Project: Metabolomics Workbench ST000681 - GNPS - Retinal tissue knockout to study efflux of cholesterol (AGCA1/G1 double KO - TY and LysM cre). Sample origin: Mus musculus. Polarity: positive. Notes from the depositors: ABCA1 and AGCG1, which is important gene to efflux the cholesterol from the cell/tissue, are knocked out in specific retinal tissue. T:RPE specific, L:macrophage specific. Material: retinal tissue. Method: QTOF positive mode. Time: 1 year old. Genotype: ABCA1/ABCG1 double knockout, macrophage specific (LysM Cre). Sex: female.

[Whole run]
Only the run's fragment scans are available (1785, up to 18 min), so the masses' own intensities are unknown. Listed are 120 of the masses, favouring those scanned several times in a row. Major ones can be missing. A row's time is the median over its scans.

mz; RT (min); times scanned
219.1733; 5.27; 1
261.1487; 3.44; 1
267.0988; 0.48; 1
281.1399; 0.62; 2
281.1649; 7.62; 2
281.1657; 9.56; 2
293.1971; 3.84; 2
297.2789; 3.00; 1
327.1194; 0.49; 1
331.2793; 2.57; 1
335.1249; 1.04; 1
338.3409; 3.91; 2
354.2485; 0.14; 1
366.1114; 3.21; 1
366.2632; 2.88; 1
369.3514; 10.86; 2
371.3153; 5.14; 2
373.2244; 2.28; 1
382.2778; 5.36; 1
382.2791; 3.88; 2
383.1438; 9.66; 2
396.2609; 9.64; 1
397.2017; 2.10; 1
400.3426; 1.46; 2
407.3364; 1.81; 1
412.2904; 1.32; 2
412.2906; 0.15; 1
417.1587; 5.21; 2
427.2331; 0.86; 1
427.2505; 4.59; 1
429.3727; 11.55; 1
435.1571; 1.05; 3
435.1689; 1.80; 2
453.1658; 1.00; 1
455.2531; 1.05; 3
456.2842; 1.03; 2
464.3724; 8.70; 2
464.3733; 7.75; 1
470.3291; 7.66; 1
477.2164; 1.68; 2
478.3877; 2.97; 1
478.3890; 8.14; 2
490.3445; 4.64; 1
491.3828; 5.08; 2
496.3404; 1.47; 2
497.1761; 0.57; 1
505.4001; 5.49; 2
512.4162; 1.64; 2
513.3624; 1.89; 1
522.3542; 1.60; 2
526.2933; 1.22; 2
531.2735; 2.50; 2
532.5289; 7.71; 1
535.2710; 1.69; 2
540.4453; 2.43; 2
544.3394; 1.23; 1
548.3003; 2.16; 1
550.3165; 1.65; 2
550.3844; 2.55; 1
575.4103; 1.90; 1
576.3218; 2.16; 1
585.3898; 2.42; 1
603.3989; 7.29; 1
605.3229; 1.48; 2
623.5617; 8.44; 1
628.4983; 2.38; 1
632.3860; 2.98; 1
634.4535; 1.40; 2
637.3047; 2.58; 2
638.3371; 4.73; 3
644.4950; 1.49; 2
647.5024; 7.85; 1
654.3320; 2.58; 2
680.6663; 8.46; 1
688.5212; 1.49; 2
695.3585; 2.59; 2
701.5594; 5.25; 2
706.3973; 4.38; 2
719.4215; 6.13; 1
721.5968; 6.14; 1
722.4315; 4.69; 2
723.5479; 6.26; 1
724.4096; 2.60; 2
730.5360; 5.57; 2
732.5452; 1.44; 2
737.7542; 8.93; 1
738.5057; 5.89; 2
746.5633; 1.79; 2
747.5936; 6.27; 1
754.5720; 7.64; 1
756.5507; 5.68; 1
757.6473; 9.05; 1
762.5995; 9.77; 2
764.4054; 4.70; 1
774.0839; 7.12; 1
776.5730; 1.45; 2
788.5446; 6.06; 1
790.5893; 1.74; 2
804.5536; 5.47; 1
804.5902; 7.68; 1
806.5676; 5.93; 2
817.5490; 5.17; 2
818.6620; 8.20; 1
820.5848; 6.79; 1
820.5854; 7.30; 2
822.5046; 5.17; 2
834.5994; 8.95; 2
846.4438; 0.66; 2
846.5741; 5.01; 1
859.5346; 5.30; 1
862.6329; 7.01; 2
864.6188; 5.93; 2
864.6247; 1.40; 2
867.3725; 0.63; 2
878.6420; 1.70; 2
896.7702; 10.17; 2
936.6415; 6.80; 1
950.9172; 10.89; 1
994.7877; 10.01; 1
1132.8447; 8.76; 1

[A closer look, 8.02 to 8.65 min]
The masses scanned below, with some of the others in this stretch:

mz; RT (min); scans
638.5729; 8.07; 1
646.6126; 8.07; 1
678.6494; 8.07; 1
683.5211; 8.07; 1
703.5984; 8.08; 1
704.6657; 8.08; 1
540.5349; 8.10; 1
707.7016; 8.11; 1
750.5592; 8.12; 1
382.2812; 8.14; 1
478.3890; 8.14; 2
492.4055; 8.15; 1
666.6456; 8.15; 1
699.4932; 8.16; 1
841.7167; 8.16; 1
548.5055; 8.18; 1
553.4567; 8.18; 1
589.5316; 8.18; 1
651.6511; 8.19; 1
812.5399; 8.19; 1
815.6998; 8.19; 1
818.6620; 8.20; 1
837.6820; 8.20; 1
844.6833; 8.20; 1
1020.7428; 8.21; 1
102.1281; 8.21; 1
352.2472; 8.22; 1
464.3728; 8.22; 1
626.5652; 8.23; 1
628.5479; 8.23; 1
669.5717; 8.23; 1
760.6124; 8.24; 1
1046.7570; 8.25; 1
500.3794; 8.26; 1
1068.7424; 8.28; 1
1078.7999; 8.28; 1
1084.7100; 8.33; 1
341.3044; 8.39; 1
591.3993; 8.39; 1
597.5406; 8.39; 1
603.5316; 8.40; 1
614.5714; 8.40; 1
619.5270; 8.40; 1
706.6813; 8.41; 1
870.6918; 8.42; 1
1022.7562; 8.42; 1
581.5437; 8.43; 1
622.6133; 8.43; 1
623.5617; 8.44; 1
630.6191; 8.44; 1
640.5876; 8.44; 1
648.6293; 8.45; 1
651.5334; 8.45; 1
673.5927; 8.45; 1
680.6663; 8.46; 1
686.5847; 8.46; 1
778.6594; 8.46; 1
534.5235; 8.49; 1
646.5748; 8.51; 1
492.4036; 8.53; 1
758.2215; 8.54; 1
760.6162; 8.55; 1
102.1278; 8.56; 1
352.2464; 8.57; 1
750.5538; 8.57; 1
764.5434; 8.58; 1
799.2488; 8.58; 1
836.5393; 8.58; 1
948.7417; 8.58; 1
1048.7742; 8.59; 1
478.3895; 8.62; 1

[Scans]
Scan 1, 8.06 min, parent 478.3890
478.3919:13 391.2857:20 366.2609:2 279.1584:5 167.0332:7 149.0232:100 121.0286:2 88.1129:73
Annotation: Tentative composition C29H52NO4+.

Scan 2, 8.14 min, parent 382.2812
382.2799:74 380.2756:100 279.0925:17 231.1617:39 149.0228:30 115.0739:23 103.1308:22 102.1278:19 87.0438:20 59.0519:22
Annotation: Small ions: 102.1278 C6H16N+, 87.0438 C4H7O2+.

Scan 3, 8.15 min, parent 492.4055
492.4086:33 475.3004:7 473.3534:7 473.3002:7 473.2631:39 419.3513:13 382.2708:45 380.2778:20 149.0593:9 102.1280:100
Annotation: Tentative composition C30H54NO4+. A better scan would help confirm this.
Candidates for C30H53NO4 [M+H]+, with the chance of each:
  CCCCCCNC(=O)CCC(C)C1CCC2C3C(O)CC4CC(O)CCC4(C)C3CC(O)C12C: 11%
  CCCCCCNC(=O)CCC(C)C1CCC2C3C(O)C(O)C4CC(O)CCC4(C)C3CCC12C (in silico): 3%
  other: 86%

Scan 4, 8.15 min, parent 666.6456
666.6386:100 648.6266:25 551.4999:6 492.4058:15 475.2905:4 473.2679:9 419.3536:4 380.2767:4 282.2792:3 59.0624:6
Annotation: Reads as inorganic or metal-containing ion. A better scan would help confirm this.

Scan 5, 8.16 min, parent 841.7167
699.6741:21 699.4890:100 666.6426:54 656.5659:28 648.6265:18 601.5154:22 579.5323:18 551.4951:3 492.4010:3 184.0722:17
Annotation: Tentative composition C49H98N2O6P+.

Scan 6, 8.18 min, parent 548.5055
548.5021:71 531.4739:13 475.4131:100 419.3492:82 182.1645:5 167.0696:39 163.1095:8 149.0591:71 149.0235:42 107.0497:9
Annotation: Likely Irganox 1076, CCCCCCCCCCCCCCCCCCOC(=O)CCc1cc(C(C)(C)C)c(O)c(C(C)(C)C)c1 or a close isomer (C35H62O3, [M+NH4]+). Class: Fatty Acyls.

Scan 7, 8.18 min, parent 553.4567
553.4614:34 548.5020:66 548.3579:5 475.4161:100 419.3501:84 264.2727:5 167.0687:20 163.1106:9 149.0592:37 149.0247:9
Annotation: Comes out with scan 6, and the two masses fit one molecule, C35H62O3, as [M+NH4]+ there and [M+Na]+ here. Likely Irganox 1076, CCCCCCCCCCCCCCCCCCOC(=O)CCc1cc(C(C)(C)C)c(O)c(C(C)(C)C)c1 or a close isomer (C35H62O3, [M+Na]+). Class: Fatty Acyls. Another ion of the same compound would help confirm this.

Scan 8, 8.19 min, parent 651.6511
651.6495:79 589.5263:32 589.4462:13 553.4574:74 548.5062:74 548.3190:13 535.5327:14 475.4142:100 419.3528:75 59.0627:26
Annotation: Reads as inorganic or metal-containing ion. A better scan would help confirm this.

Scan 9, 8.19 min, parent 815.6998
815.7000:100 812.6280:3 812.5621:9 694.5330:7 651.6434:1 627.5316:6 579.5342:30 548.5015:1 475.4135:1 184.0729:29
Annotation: Lipid: SM 42:1;O2 (C47H95N2O6P, [M+H]+).

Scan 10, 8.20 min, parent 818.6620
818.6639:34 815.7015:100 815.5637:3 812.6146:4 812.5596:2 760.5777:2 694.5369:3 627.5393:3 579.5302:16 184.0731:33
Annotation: Tentative composition C46H93NO8P+. Some main peaks are unassigned, so the spectrum may be mixed.

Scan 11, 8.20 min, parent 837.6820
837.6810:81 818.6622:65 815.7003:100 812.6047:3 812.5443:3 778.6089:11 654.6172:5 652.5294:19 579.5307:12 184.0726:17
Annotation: Elutes with scan 9, and together they fit one molecule, C47H95N2O6P, as [M+H]+ there and [M+Na]+ here. The ion is then C47H95N2NaO6P+.

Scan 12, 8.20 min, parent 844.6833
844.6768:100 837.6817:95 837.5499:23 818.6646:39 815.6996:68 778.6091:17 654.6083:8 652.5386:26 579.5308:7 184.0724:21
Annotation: Tentative composition C48H95NO8P+. A better scan would help confirm this.

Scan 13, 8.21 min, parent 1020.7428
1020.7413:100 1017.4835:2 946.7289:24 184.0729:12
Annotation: Tentative composition C62H103NO8P+. A better scan would help confirm this.

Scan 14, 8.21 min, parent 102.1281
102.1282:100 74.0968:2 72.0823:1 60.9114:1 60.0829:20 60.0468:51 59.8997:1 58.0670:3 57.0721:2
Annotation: Tentative composition C6H16N+.

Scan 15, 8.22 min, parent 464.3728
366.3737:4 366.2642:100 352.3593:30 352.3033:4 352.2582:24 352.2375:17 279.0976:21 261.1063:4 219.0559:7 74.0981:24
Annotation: Tentative composition C28H50NO4+. A better scan would help confirm this.

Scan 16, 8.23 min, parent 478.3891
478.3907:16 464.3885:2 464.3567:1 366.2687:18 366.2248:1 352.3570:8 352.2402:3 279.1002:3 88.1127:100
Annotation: Tentative composition C29H52NO4+.

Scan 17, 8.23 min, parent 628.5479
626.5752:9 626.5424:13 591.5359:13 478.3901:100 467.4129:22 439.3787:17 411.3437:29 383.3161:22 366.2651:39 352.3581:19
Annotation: triacylglycerol; TG 34:0; C37H70O6; [M+NH4]+.

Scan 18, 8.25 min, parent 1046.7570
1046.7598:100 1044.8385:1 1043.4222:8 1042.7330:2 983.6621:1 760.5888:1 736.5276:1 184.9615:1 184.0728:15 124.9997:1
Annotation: Likely formula C64H104NO8P ([M+H]+, ion C64H105NO8P+).

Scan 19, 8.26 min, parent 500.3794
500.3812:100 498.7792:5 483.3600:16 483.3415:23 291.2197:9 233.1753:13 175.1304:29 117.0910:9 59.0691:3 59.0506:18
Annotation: Tentative composition C24H54NO9+. This spectrum alone may not be enough to confirm it.

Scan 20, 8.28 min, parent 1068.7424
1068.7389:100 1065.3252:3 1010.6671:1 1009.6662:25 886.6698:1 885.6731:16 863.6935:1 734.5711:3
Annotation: Comes out with scan 18, and together they fit one molecule, C64H104NO8P, as [M+H]+ there and [M+Na]+ here. The ion is then C64H104NNaO8P+.

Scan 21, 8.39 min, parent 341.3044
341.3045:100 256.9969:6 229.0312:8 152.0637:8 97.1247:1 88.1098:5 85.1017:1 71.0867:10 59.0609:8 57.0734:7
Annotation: Composition C21H41O3+; not identified further. May be an in-source fragment.

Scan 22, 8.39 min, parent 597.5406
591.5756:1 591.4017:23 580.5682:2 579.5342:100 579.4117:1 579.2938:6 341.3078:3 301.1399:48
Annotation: Tentative composition C37H73O5+. Another ion of the same compound would help confirm this.

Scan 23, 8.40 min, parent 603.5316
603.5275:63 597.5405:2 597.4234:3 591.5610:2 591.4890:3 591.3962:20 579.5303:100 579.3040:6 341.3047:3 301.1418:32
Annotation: Ranked ion formulas (unconfirmed): C39H71O4+, score 0.15.

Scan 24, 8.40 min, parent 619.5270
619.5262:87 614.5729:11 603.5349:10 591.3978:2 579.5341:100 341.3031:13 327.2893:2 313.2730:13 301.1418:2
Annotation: Tentative composition C37H72NaO5+.

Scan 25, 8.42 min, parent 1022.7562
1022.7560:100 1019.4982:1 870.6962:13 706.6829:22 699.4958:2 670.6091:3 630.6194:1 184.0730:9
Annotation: Tentative composition C62H105NO8P+.

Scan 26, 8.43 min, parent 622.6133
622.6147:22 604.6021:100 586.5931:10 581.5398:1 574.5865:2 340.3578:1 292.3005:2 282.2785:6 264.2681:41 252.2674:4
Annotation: Lipid: Cer 18:1;O2/22:0 (C40H79NO3, [M+H]+).

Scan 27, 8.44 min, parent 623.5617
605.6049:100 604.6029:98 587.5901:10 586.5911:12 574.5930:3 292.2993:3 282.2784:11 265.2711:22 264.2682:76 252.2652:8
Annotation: Tentative composition C39H75O5+. Some main peaks are unassigned, so the spectrum may be mixed.

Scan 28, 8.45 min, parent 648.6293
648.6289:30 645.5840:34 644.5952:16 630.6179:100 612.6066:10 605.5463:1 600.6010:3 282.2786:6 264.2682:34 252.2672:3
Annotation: The fragments point to ceramide: Cer 18:1;O2/24:1, C42H81NO3, [M+H]+.

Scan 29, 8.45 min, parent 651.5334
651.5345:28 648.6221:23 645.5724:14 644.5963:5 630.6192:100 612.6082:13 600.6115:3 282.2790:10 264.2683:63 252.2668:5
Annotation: Reads as inorganic or metal-containing ion.

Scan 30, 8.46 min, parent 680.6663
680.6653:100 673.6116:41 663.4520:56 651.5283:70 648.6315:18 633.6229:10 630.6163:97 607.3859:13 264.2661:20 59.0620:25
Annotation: Reads as inorganic or metal-containing ion. A better scan would help confirm this.

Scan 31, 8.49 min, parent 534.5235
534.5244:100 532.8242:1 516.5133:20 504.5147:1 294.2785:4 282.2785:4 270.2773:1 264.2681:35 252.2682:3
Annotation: Composition C35H68NO2+; not identified further. Class: Sphingolipids.

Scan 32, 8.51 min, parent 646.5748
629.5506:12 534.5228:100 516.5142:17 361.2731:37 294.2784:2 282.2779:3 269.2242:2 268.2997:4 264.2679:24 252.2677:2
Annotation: Tentative composition C41H76NO4+. A better scan would help confirm this.

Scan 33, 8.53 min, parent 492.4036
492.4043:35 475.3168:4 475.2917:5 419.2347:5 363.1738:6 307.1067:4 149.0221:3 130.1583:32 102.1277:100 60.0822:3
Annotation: Tentative composition C30H54NO4+. A better scan would help confirm this.

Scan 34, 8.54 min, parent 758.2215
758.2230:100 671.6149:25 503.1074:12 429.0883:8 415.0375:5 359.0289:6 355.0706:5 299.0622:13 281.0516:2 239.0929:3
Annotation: Reads as siloxane background ion.

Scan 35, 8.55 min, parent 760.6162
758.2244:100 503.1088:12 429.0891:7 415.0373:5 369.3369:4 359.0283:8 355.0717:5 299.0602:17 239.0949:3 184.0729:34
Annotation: Tentative composition C43H87NO7P+. A better scan would help confirm this.

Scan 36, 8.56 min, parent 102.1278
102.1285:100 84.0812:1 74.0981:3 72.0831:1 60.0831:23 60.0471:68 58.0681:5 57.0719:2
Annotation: Tentative composition C6H16N+.

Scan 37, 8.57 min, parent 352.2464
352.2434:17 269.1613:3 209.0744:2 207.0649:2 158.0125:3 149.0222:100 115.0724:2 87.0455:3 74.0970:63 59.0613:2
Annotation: Composition C20H34NO4+; not identified further. A better scan would help confirm this.

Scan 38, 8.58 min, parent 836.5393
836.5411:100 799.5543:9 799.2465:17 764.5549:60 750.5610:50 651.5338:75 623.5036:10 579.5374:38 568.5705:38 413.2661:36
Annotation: [M+H]+ of PS 40:6, C46H78NO10P (rule-based lipid annotation). Sum composition; the individual chains are not resolved.

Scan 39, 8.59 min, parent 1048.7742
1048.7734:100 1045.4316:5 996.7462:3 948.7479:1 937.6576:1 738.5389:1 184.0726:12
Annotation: Tentative composition C64H107NO8P+.

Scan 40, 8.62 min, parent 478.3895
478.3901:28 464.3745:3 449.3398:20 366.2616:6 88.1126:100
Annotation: Tentative composition C29H52NO4+.

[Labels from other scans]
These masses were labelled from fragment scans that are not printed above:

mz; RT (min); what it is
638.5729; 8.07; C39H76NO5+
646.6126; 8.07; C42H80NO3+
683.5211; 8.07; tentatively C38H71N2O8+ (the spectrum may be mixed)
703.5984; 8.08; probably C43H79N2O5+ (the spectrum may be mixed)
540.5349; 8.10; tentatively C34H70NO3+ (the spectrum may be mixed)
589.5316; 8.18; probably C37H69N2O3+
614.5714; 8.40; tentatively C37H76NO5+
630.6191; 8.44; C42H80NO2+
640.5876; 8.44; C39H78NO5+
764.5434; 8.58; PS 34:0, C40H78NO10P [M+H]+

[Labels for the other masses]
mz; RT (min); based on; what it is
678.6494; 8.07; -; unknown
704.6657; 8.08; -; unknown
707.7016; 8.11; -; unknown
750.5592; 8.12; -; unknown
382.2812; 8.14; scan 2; unknown
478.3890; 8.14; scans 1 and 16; tentatively C29H52NO4+
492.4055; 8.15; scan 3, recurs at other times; tentatively C30H54NO4+ (perhaps background, or a peak's tail)
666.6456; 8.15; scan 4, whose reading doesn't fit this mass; unknown
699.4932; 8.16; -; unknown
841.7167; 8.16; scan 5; tentatively C49H98N2O6P+
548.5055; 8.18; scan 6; likely Irganox 1076 or an isomer, C35H62O3 [M+NH4]+, usually a lab contaminant
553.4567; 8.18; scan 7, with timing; probably [M+Na]+ of the molecule that gives 548.5055 (likely Irganox 1076 or an isomer), usually a lab contaminant
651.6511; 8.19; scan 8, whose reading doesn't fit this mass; unknown
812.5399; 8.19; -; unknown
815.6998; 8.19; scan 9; SM 42:1;O2, C47H95N2O6P [M+H]+
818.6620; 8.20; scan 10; tentatively C46H93NO8P+ (the spectrum may be mixed)
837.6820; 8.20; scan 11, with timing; probably [M+Na]+ of the molecule that gives 815.6998 (SM 42:1;O2)
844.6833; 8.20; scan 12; tentatively C48H95NO8P+
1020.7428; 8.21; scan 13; tentatively C62H103NO8P+
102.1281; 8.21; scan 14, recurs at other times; tentatively C6H16N+ (perhaps background, or a peak's tail)
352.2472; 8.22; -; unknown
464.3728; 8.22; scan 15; tentatively C28H50NO4+
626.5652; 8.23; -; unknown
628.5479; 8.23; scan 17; TG 34:0, C37H70O6 [M+NH4]+
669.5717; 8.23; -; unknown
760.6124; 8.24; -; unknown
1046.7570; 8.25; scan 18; probably C64H104NO8P [M+H]+
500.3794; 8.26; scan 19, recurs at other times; tentatively C24H54NO9+ (perhaps background, or a peak's tail)
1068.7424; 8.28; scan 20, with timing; probably [M+Na]+ of the molecule that gives 1046.7570 (C64H104NO8P)
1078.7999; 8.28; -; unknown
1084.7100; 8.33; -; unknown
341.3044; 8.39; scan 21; probably C21H41O3+
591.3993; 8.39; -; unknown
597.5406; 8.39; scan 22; tentatively C37H73O5+
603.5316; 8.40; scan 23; unknown
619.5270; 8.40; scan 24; tentatively C37H72NaO5+
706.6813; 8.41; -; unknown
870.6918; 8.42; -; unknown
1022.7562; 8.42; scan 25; tentatively C62H105NO8P+
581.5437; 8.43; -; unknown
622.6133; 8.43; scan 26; Cer 18:1;O2/22:0, C40H79NO3 [M+H]+
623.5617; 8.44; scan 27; tentatively C39H75O5+ (the spectrum may be mixed)
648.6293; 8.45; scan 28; Cer 18:1;O2/24:1, C42H81NO3 [M+H]+
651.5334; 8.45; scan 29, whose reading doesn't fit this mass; unknown
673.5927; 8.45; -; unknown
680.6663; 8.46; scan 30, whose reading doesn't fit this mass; unknown
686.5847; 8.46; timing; probably [M+K]+ of the molecule that gives 648.6293 (Cer 18:1;O2/24:1)
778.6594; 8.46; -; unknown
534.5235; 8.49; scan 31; C35H68NO2+
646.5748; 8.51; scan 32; tentatively C41H76NO4+
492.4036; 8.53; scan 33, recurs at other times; tentatively C30H54NO4+ (perhaps background, or a peak's tail)
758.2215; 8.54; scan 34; probably a siloxane background ion
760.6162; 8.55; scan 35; tentatively C43H87NO7P+
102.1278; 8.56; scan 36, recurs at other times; tentatively C6H16N+ (perhaps background, or a peak's tail)
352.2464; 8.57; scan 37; probably C20H34NO4+
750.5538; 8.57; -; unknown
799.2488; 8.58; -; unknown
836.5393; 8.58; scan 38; PS 40:6, C46H78NO10P [M+H]+
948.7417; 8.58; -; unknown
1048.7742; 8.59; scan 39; tentatively C64H107NO8P+
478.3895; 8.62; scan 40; tentatively C29H52NO4+

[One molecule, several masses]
- At 8.18 min, 2 masses probably come from one molecule, likely Irganox 1076 or an isomer (C35H62O3), usually a lab contaminant: 548.5055 [M+NH4]+ and 553.4567 [M+Na]+.
- At 8.19 min, 2 masses probably come from one molecule, SM 42:1;O2 (C47H95N2O6P): 815.6998 [M+H]+ and 837.6820 [M+Na]+.
- At 8.25 min, 2 masses probably come from one molecule, C64H104NO8P: 1046.7570 [M+H]+ and 1068.7424 [M+Na]+.
- At 8.45 min, 2 masses probably come from one molecule, Cer 18:1;O2/24:1 (C42H81NO3): 648.6293 [M+H]+ and 686.5847 [M+K]+.